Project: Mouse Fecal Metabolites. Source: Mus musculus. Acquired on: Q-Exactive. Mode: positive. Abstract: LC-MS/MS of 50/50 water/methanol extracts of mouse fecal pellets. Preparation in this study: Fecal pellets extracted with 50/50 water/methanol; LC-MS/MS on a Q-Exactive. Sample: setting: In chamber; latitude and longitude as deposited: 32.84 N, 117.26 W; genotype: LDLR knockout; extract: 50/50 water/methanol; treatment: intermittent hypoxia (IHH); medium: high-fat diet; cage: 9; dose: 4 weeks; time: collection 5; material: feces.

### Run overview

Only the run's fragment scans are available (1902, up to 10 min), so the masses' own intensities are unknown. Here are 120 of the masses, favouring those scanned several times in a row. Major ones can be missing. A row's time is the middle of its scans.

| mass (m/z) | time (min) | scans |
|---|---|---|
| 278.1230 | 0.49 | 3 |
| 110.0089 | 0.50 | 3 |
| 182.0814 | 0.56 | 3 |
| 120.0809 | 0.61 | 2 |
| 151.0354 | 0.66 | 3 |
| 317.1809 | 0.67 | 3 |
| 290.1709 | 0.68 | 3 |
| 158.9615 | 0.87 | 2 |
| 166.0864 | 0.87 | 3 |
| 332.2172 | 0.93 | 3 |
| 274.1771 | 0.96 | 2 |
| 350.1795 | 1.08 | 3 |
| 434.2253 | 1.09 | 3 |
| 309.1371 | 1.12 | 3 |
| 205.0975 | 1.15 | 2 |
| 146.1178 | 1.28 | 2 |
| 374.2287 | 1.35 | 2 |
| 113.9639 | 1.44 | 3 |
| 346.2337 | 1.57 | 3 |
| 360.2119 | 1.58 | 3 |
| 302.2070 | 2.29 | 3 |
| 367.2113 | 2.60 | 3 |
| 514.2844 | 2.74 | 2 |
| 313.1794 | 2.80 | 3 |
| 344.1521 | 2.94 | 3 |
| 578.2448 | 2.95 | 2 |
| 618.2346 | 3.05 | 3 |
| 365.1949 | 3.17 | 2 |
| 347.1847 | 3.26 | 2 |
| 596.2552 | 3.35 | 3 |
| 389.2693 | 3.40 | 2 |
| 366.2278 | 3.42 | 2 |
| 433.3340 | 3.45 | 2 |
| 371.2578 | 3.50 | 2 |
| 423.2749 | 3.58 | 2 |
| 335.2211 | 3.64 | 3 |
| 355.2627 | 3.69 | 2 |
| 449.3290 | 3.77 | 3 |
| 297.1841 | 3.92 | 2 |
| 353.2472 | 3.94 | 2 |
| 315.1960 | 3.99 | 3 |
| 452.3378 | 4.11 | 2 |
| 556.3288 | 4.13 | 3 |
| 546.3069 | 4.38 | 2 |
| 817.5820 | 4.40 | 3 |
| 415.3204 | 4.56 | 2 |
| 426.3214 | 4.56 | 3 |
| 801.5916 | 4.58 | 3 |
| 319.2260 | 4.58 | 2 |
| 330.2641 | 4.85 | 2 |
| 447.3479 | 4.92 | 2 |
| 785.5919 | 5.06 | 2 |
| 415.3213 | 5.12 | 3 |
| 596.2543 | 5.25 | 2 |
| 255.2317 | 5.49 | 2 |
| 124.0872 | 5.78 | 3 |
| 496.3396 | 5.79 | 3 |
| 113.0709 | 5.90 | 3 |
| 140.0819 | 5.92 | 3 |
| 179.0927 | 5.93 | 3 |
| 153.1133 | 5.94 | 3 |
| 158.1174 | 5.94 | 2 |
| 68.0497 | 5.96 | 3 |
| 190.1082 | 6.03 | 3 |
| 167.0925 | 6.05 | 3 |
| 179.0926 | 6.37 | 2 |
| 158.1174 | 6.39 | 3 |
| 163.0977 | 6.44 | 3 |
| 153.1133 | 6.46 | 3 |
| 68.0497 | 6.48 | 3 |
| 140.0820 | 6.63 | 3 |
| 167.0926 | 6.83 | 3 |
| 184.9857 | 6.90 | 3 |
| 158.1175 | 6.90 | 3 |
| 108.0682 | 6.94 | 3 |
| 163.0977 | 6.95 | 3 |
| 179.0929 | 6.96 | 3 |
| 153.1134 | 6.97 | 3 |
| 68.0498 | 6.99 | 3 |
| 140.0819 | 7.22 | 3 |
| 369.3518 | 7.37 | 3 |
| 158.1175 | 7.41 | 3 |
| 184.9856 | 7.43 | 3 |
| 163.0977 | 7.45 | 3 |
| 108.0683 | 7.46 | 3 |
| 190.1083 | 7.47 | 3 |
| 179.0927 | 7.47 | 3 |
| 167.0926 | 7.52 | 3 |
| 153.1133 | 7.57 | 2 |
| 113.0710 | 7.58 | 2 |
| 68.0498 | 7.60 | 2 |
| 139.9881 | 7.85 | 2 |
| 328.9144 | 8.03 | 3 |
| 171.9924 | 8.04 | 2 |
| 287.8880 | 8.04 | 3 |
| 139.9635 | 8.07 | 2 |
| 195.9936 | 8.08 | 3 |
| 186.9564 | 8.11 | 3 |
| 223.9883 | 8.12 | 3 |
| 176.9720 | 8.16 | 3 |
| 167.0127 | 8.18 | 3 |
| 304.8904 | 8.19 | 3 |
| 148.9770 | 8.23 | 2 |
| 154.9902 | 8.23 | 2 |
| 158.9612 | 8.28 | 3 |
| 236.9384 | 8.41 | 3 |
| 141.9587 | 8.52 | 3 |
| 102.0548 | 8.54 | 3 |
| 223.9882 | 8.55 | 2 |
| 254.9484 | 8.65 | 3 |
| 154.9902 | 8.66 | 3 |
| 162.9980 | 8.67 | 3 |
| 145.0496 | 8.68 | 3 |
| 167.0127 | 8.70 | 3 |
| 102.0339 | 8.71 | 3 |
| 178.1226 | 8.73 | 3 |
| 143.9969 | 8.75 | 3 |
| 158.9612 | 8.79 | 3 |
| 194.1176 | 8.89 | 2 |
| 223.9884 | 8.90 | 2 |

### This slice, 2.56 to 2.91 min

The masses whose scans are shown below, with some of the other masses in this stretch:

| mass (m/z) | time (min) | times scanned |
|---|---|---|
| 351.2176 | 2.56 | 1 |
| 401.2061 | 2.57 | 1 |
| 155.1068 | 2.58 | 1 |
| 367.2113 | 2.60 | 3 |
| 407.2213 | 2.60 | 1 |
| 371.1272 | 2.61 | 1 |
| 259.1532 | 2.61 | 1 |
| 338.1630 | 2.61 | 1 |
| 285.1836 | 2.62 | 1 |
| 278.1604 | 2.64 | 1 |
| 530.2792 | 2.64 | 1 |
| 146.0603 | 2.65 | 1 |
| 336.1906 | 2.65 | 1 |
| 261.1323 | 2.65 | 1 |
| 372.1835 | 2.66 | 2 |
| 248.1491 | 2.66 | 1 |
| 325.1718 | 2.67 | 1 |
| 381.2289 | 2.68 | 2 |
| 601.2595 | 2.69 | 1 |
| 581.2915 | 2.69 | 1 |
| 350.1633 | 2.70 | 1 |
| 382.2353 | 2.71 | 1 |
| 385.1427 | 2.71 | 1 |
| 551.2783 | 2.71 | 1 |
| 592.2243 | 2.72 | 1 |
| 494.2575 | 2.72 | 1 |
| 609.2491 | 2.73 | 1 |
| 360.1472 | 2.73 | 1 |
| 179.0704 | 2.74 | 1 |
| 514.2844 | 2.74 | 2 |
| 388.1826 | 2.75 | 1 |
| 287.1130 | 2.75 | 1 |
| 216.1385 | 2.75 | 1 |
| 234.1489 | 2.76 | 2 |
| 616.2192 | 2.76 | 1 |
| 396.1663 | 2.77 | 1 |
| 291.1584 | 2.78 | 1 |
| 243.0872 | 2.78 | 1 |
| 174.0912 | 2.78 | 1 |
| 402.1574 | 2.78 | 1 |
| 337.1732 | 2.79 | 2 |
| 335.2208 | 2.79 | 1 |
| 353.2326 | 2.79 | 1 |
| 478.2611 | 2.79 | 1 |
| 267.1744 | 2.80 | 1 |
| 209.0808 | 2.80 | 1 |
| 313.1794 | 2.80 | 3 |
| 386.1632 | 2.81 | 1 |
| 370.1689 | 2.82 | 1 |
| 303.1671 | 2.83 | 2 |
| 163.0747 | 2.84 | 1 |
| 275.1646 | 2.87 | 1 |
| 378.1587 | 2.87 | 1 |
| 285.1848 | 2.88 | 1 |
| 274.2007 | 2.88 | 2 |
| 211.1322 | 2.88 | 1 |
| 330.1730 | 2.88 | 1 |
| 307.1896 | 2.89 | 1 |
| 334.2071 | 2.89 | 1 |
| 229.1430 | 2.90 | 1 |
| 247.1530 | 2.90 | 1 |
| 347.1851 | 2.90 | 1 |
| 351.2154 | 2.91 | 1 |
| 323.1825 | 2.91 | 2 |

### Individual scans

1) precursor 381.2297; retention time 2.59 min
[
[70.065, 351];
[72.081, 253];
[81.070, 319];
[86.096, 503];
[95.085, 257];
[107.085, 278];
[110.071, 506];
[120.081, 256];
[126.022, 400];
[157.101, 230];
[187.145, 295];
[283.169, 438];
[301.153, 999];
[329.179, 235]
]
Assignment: Fragments with one fitting formula: 157.101 C12H13+, 120.081 C8H10N+, 107.085 C8H11+, 95.085 C7H11+, 86.096 C5H12N+, 81.070 C6H9+, 72.081 C4H10N+, 70.065 C4H8N+. Formula: undetermined. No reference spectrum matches.

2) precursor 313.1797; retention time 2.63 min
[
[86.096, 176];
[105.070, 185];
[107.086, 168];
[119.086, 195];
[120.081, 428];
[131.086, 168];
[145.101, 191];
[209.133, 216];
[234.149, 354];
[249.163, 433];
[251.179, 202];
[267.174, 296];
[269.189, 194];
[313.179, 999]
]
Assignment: Mass differences fit CO2 to 269.189, CH2O2 to 267.174, CH2O2 + H2O to 249.163. Fragments with one fitting formula: 145.101 C11H13+, 131.086 C10H11+, 120.081 C8H10N+, 119.086 C9H11+, 107.086 C8H11+, 105.070 C8H9+, 86.096 C5H12N+. Formula: undetermined. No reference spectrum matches.

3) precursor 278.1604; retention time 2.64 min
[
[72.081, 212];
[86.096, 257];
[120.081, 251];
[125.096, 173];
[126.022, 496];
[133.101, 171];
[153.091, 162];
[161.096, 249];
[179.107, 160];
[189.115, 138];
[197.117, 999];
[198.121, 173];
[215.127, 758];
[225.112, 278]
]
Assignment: Composition C12H24NO6+; not identified further. Estimated probability 0.97.
Peak assignments: 125.096 C8H13O+; 153.091 C9H13O2+; 161.096 C11H13O+; 179.107 C11H15O2+; 189.115 C12H15NO+•; 197.117 C11H17O3+; 215.127 C11H19O4+; 225.112 C12H17O4+

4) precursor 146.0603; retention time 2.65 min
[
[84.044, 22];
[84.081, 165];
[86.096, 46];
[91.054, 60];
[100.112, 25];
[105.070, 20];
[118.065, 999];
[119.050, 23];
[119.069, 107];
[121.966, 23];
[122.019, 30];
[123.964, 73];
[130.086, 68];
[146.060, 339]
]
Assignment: Composition C9H8NO+; not identified further. Estimated probability 0.97. Class: Indoles and derivatives. This scan alone may not settle the call.
Peak assignments: 91.054 C7H7+; 118.065 C8H8N+; 146.060 C9H8NO+ precursor

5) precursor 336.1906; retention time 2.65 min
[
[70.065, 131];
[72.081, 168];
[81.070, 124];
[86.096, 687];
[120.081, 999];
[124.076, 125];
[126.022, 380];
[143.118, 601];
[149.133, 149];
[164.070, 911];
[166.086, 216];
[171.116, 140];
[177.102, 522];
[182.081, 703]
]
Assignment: Tentatively Gly-Leu-Phe, CC(C)CC(NC(=O)CN)C(=O)NC(Cc1ccccc1)C(=O)O or a related isomer (C17H25N3O4, [M+H]+). Estimated probability 0.51.
Ranked candidates for C17H25N3O4 [M+H]+: Gly-Leu-Phe, CC(C)CC(NC(=O)CN)C(=O)NC(Cc1ccccc1)C(=O)O (0.14); Leu-Gly-Phe, CC(C)CC(N)C(=O)NCC(=O)NC(Cc1ccccc1)C(=O)O (0.04); Gly-Ile-Phe, CCC(C)C(NC(=O)CN)C(=O)NC(Cc1ccccc1)C(=O)O (0.04); none of these (0.78)
Peak assignments: 70.065 C4H8N+; 72.081 C4H10N+; 81.070 C6H9+; 86.096 C5H12N+; 120.081 C8H10N+; 124.076 C7H10NO+; 143.118 C7H15N2O+; 149.133 C11H17+; 164.070 C9H10NO2+; 166.086 C9H12NO2+; 171.116 C13H15+; 177.102 C10H13N2O+; 182.081 C9H12NO3+

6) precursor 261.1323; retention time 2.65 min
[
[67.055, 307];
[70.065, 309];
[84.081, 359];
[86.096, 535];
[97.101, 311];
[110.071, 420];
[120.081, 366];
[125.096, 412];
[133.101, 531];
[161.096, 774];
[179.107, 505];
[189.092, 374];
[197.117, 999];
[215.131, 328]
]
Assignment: Mass differences fit CH2O2 + H2O to 197.117. Fragments with one fitting formula: 120.081 C8H10N+, 97.101 C7H13+, 86.096 C5H12N+, 84.081 C5H10N+, 70.065 C4H8N+, 67.055 C5H7+. Tentative formulas, best first: C13H17N4O2+ 0.10. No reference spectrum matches.

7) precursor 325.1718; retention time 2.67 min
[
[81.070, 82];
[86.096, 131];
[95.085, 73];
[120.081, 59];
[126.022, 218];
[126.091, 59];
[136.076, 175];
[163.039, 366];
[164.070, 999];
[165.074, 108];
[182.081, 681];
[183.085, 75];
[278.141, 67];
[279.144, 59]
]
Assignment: Fragments with one fitting formula: 120.081 C8H10N+, 95.085 C7H11+, 86.096 C5H12N+, 81.070 C6H9+. Formula: undetermined. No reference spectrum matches.

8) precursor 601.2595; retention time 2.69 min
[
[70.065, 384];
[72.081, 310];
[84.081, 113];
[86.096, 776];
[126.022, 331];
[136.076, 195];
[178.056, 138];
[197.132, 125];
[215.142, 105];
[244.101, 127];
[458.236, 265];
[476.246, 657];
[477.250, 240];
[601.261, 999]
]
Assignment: Fragments with one fitting formula: 86.096 C5H12N+, 84.081 C5H10N+, 72.081 C4H10N+, 70.065 C4H8N+. Formula: undetermined. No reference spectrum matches.

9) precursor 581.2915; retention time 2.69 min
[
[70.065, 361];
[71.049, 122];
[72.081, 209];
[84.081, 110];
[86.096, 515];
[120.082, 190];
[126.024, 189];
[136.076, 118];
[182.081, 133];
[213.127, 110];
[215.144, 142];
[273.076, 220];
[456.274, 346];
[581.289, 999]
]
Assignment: Fragments with one fitting formula: 136.076 C8H10NO+, 86.096 C5H12N+, 84.081 C5H10N+, 72.081 C4H10N+, 70.065 C4H8N+. Formula: undetermined. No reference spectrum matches.

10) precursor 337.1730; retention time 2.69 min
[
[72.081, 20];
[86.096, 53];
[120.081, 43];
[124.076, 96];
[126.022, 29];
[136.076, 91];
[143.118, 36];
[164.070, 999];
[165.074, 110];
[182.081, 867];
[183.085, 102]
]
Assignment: Tentative composition C17H25N2O5+. This scan alone may not settle the call. Estimated probability 0.63.
Peak assignments: 86.096 C5H12N+; 120.081 C8H10N+; 124.076 C7H10NO+; 136.076 C8H10NO+; 164.070 C9H10NO2+; 182.081 C9H12NO3+

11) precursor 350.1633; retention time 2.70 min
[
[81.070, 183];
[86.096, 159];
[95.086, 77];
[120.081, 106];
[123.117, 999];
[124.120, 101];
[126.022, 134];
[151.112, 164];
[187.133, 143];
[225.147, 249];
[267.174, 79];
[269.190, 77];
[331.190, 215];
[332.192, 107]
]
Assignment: Fragments with one fitting formula: 123.117 C9H15+, 120.081 C8H10N+, 95.086 C7H11+, 86.096 C5H12N+, 81.070 C6H9+. Formula: undetermined. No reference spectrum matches.

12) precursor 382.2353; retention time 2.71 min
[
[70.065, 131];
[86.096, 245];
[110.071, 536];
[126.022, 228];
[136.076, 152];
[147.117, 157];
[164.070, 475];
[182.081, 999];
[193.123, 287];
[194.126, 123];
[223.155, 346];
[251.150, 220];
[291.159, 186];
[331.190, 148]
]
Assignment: Fragments with one fitting formula: 147.117 C11H15+, 86.096 C5H12N+, 70.065 C4H8N+. Formula: undetermined. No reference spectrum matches.

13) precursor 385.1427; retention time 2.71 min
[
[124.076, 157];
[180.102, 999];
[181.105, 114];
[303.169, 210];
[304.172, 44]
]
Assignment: Tentative formulas, best first: C17H25N2O6S+ 0.23. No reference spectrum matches.

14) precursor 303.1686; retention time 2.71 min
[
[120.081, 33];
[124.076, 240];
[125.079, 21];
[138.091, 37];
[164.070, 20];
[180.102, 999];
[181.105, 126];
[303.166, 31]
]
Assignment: Tentative composition C17H23N2O3+. Estimated probability 0.53.
Peak assignments: 124.076 C7H10NO+; 180.102 C10H14NO2+

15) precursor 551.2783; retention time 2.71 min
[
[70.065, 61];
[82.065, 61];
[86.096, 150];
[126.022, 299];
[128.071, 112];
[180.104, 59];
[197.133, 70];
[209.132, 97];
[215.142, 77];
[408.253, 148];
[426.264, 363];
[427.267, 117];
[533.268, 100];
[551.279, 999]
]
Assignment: Mass differences fit H2O to 533.268. Fragments with one fitting formula: 86.096 C5H12N+, 82.065 C5H8N+, 70.065 C4H8N+. Tentative formulas, best first: C28H43N2O7S+ 0.24. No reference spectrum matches.

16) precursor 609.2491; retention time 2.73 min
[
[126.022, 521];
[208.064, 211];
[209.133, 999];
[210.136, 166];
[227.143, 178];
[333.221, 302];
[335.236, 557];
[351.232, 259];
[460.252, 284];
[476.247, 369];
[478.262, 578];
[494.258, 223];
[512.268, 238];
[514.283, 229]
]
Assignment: Likely formula C26H41NO10S2 ([M+NH4]+, ion C26H45N2O10S2+). Estimated probability 0.89. Class: Steroids and steroid derivatives.
Peak assignments: 126.022 C2H8NO3S+; 208.064 C7H14NO4S+; 227.143 C16H19O+; 460.252 C22H38NO9+; 494.258 C23H44NO6S2+; 512.268 C26H42NO7S+; 514.283 C26H44NO7S+

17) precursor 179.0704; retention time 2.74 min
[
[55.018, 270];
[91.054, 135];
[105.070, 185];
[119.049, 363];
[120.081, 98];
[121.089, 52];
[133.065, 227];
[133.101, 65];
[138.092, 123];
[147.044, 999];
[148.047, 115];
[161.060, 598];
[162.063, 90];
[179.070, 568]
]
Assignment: [M+H]+, C10H10O3, C(=O)C=Cc1ccc(O)c(OC)c1, Coniferyl aldehyde [level 2]. Compound class: Phenols.
Peak assignments: 55.018 C3H3O+; 91.054 C7H7+ benzyl/tropylium; 105.070 C8H9+; 119.049 C8H7O+; 133.065 C9H9O+; 147.044 C9H7O2+ coumaroyl acylium; 161.060 C10H9O2+; 179.070 C10H11O3+ precursor

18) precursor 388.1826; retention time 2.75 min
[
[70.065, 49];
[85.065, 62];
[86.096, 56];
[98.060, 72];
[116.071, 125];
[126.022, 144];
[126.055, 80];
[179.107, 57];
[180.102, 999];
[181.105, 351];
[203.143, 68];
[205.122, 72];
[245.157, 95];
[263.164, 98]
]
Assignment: Likely formula C18H27N3O5 ([M+Na]+, ion C18H27N3NaO5+). This ion alone may not settle the call. Estimated probability 0.78.
Peak assignments: 70.065 C4H8N+; 85.065 C5H9O+; 86.096 C5H12N+; 98.060 C5H8NO+; 116.071 C5H10NO2+; 126.055 C6H8NO2+; 179.107 C11H15O2+; 180.102 C10H14NO2+; 203.143 C14H19O+; 205.122 C13H17O2+

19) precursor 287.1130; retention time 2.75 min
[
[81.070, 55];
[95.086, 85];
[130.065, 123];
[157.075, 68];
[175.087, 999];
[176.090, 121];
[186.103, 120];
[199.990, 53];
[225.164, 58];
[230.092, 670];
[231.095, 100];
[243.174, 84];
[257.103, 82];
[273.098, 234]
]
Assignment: Tentative composition C14H15N4O3+. Estimated probability 0.88.
Peak assignments: 81.070 C6H9+; 95.086 C7H11+; 130.065 C9H8N+; 157.075 C10H9N2+; 175.087 C10H11N2O+; 186.103 C11H12N3+; 230.092 C12H12N3O2+; 257.103 C13H13N4O2+; 273.098 C13H13N4O3+

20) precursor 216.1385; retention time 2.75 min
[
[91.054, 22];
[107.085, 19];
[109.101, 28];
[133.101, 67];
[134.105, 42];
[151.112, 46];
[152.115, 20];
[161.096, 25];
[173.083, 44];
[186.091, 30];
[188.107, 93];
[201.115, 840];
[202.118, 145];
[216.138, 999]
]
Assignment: Likely formula C14H17NO ([M+H]+, ion C14H18NO+). Estimated probability 0.87.
Ranked candidates for C14H17NO [M+H]+: 6-methoxy-4a-methyl-1,2,3,4-tetrahydrocarbazole, COc1ccc2c(c1)C1(C)CCCCC1=N2 (0.06); 7-methoxy-9-methyl-1,2,3,4-tetrahydrocarbazole, COc1ccc2c3c(n(C)c2c1)CCCC3 (0.05); 8-methoxy-5-methyl-2,3,4,9-tetrahydro-1H-carbazole, COc1ccc(C)c2c3c([nH]c12)CCCC3 (0.05); COc1cc2c3c(c1)c(C)c(C)n3CCC2 (0.04); 8-methoxy-9-methyl-1,2,3,4-tetrahydrocarbazole, COc1cccc2c3c(n(C)c12)CCCC3 (0.04); none of these (0.76)
Peak assignments: 151.112 C10H15O+; 188.107 C12H14NO+; 201.115 C13H15NO+•; 216.138 C14H18NO+ precursor

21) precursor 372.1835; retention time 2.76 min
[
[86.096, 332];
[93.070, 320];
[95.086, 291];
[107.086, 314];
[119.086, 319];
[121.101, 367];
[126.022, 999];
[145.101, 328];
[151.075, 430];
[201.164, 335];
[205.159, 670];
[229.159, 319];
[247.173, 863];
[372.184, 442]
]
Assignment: Tentatively the lipid FA 16:4;O amide of taurine (C18H29NO5S, [M+H]+). Estimated probability 0.64.
Peak assignments: 86.096 C5H12N+; 93.070 C7H9+; 95.086 C7H11+; 107.086 C8H11+; 119.086 C9H11+; 126.022 C2H8NO3S+; 145.101 C11H13+; 151.075 C9H11O2+; 201.164 C15H21+; 205.159 C14H21O+; 229.159 C16H21O+; 247.173 C13H27O2S+; 372.184 C18H30NO5S+ precursor

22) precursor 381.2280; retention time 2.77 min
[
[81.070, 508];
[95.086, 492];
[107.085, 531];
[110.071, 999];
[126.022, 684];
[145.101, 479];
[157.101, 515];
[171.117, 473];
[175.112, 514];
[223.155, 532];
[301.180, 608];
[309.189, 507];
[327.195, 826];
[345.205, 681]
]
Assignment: Tentative formulas, best first: C22H29N4O2+ 0.55. The first would be C22H28N4O2 as [M+H]+. Assuming C22H29N4O2+: peaks explained: 345.205 C22H25N4+, 223.155 C11H19N4O+, 175.112 C12H15O+, 171.117 C13H15+, 157.101 C12H13+, 145.101 C11H13+, 110.071 C5H8N3+, 107.085 C8H11+, 95.086 C7H11+, 81.070 C6H9+. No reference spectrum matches.

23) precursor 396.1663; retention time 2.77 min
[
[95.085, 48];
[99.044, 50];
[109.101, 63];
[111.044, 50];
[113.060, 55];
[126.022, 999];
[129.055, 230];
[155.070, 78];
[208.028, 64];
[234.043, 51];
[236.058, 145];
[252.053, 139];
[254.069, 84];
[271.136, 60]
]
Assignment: Fragments with one fitting formula: 109.101 C8H13+. Formula: undetermined. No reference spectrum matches.

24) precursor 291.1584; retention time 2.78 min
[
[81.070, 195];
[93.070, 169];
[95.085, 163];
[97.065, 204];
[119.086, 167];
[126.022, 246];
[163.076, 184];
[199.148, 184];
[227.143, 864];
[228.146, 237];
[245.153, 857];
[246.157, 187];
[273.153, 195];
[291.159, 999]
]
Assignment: Composition C17H23O4+; not identified further. Estimated probability 1.00.
Peak assignments: 81.070 C6H9+; 93.070 C7H9+; 95.085 C7H11+; 97.065 C6H9O+; 119.086 C9H11+; 163.076 C10H11O2+; 199.148 C15H19+; 227.143 C16H19O+; 245.153 C16H21O2+; 291.159 C17H23O4+ precursor

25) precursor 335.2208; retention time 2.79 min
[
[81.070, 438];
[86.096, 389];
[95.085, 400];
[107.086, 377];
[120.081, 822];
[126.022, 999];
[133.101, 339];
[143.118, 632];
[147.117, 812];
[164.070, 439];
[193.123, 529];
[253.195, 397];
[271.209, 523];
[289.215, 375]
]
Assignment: Mass differences fit CH2O2 to 289.215. Fragments with one fitting formula: 147.117 C11H15+, 120.081 C8H10N+, 107.086 C8H11+, 95.085 C7H11+, 86.096 C5H12N+, 81.070 C6H9+. Formula: undetermined. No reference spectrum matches.

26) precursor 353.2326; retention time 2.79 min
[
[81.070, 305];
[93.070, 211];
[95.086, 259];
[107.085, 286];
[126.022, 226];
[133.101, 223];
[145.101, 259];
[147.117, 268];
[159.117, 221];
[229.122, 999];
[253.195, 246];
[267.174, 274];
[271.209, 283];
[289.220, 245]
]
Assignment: Fragments with one fitting formula: 159.117 C12H15+, 147.117 C11H15+, 145.101 C11H13+, 107.085 C8H11+, 95.086 C7H11+, 93.070 C7H9+, 81.070 C6H9+. Tentative formulas, best first: C21H29N4O+ 0.29. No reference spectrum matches.

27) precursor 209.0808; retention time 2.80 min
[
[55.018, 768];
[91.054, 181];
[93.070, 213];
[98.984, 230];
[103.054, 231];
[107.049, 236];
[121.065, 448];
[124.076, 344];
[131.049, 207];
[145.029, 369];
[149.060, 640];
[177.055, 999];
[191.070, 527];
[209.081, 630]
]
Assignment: Level 4: C11H13O4+.
Peak assignments: 55.018 C3H3O+; 91.054 C7H7+; 93.070 C7H9+; 103.054 C8H7+; 107.049 C7H7O+; 121.065 C8H9O+; 131.049 C9H7O+; 145.029 C9H5O2+; 149.060 C9H9O2+; 177.055 C10H9O3+; 191.070 C11H11O3+; 209.081 C11H13O4+ precursor

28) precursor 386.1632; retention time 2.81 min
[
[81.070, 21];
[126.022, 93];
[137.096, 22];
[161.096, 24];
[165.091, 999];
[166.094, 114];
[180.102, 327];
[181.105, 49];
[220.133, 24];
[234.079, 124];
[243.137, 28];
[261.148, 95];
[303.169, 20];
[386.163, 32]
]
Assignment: [M+H]+ of C18H27NO6S; best candidate, uncertain: alpha-CEHC taurine, Cc1c(C)c2c(c(C)c1O)CCC(C)(CCC(=O)NCCS(=O)(=O)O)O2. Estimated probability 0.65.
Ranked candidates for C18H27NO6S [M+H]+: alpha-CEHC taurine, Cc1c(C)c2c(c(C)c1O)CCC(C)(CCC(=O)NCCS(=O)(=O)O)O2 (0.65); none of these (0.35)
Peak assignments: 126.022 C2H8NO3S+; 165.091 C10H13O2+; 180.102 C10H14NO2+; 234.079 C9H16NO4S+; 261.148 C16H21O3+; 386.163 C18H28NO6S+ precursor

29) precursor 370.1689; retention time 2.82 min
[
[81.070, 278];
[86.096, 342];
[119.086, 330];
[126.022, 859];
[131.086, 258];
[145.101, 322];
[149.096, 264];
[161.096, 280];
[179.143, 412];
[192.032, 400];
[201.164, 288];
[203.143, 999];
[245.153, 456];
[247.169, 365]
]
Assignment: Fragments with one fitting formula: 145.101 C11H13+, 131.086 C10H11+, 119.086 C9H11+, 86.096 C5H12N+, 81.070 C6H9+. Tentative formulas, best first: C18H28NO5S+ 0.36. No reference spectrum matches.

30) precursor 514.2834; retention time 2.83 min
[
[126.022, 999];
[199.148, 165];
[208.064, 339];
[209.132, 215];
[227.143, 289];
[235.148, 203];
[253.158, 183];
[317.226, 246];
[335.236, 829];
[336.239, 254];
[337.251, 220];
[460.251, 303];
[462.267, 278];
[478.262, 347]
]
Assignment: [M+H]+ of C26H43NO7S; best candidate, uncertain: 7-oxo-taurodeoxycholate, CC(CCC(=O)NCCS(=O)(=O)O)C1CCC2C3C(=O)CC4CC(O)CCC4(C)C3CC(O)C12C. Estimated probability 0.53. Class: Steroids and steroid derivatives.
Ranked candidates for C26H43NO7S [M+H]+: 7-oxo-taurodeoxycholate, CC(CCC(=O)NCCS(=O)(=O)O)C1CCC2C3C(=O)CC4CC(O)CCC4(C)C3CC(O)C12C (0.53); none of these (0.47)
Peak assignments: 126.022 C2H8NO3S+; 199.148 C15H19+; 208.064 C7H14NO4S+; 209.132 C16H17+; 227.143 C16H19O+; 235.148 C18H19+; 253.158 C18H21O+; 317.226 C24H29+; 335.236 C24H31O+; 337.251 C24H33O+; 460.251 C26H38NO4S+; 478.262 C26H40NO5S+

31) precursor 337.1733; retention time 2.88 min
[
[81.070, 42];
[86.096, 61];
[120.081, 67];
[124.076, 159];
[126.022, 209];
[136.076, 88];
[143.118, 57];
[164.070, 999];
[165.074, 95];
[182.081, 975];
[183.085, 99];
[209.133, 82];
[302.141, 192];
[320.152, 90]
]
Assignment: Likely formula C17H24N2O5 ([M+H]+, ion C17H25N2O5+). This scan alone may not settle the call. Estimated probability 0.72.
Peak assignments: 81.070 C6H9+; 86.096 C5H12N+; 120.081 C8H10N+; 124.076 C7H10NO+; 136.076 C8H10NO+; 143.118 C7H15N2O+; 164.070 C9H10NO2+; 182.081 C9H12NO3+; 209.133 C16H17+

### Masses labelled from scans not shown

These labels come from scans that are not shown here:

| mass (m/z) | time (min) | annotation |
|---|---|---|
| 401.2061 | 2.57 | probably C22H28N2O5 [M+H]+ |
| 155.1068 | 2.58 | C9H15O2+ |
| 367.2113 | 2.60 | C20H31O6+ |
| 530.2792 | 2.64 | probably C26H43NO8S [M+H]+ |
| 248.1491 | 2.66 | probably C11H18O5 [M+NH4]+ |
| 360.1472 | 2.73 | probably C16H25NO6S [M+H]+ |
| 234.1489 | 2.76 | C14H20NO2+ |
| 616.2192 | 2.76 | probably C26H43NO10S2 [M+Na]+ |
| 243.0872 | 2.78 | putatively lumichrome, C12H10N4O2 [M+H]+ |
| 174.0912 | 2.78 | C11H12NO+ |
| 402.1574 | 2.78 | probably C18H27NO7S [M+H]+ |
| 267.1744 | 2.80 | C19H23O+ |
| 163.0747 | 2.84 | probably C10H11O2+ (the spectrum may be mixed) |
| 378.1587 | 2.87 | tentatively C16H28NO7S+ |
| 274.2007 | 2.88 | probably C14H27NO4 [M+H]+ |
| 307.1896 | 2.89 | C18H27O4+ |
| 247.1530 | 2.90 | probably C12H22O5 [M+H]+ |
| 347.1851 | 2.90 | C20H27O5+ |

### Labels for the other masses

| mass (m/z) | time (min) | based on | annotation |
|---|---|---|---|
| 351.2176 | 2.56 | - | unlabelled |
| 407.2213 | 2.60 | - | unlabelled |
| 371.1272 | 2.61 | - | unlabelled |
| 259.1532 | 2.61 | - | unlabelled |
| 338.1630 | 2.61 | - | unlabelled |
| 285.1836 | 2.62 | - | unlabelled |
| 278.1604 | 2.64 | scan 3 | C12H24NO6+ |
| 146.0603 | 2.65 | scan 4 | probably C9H8NO+ |
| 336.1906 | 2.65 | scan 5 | tentatively Gly-Leu-Phe or an isomer, C17H25N3O4 [M+H]+ |
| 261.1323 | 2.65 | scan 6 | unlabelled |
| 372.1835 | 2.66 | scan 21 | tentatively FA 16:4;O amide of taurine, C18H29NO5S [M+H]+ |
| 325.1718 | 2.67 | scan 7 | unlabelled |
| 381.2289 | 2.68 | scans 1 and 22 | unlabelled |
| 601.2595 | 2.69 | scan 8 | unlabelled |
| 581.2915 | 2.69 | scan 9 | unlabelled |
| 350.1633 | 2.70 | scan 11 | unlabelled |
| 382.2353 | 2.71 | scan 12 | unlabelled |
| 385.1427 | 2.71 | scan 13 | unlabelled |
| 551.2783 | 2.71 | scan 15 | unlabelled |
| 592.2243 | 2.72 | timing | probably [M+H]+ of the molecule that gives 609.2491 (C26H41NO10S2) |
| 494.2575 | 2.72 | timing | probably [M+H-2H2O]+ of the molecule that gives 530.2792 (C26H43NO8S) |
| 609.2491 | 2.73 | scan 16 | probably C26H41NO10S2 [M+NH4]+ |
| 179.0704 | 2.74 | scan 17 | putatively Coniferyl aldehyde, C10H10O3 [M+H]+ |
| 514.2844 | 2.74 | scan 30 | tentatively 7-oxo-taurodeoxycholate, C26H43NO7S [M+H]+ |
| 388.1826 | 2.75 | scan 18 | probably C18H27N3O5 [M+Na]+ |
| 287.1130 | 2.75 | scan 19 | tentatively C14H15N4O3+ |
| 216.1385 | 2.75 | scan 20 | probably C14H17NO [M+H]+ |
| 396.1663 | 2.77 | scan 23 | unlabelled |
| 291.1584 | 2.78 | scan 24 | C17H23O4+ |
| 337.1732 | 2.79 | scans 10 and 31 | probably C17H24N2O5 [M+H]+ |
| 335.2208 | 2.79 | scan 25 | unlabelled |
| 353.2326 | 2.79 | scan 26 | unlabelled |
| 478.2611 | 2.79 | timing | probably [M+H-2H2O]+ of the molecule that gives 514.2844 (tentatively 7-oxo-taurodeoxycholate) |
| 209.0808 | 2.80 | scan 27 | C11H13O4+ |
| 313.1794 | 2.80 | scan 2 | unlabelled |
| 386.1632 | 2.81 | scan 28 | tentatively alpha-CEHC taurine, C18H27NO6S [M+H]+ |
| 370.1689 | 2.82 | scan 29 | unlabelled |
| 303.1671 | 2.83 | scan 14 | tentatively C17H23N2O3+ |
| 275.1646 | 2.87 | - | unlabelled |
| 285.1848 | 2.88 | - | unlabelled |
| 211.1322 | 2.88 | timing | probably [M+H-2H2O]+ of the molecule that gives 247.1530 (C12H22O5) |
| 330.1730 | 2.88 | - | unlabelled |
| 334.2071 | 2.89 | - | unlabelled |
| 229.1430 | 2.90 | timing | probably [M+H-H2O]+ of the molecule that gives 247.1530 (C12H22O5) |
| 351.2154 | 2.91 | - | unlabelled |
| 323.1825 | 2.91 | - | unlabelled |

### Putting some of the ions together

- At 2.64 min, 2 masses probably come from one molecule, C26H43NO8S: 530.2792 [M+H]+ and 494.2575 [M+H-2H2O]+.
- At 2.73 min, 2 masses probably come from one molecule, C26H41NO10S2: 609.2491 [M+NH4]+ and 592.2243 [M+H]+.
- At 2.74 min, 2 masses probably come from one molecule, tentatively 7-oxo-taurodeoxycholate (C26H43NO7S): 514.2844 [M+H]+ and 478.2611 [M+H-2H2O]+.
- At 2.90 min, 3 masses probably come from one molecule, C12H22O5: 247.1530 [M+H]+, 229.1430 [M+H-H2O]+ and 211.1322 [M+H-2H2O]+.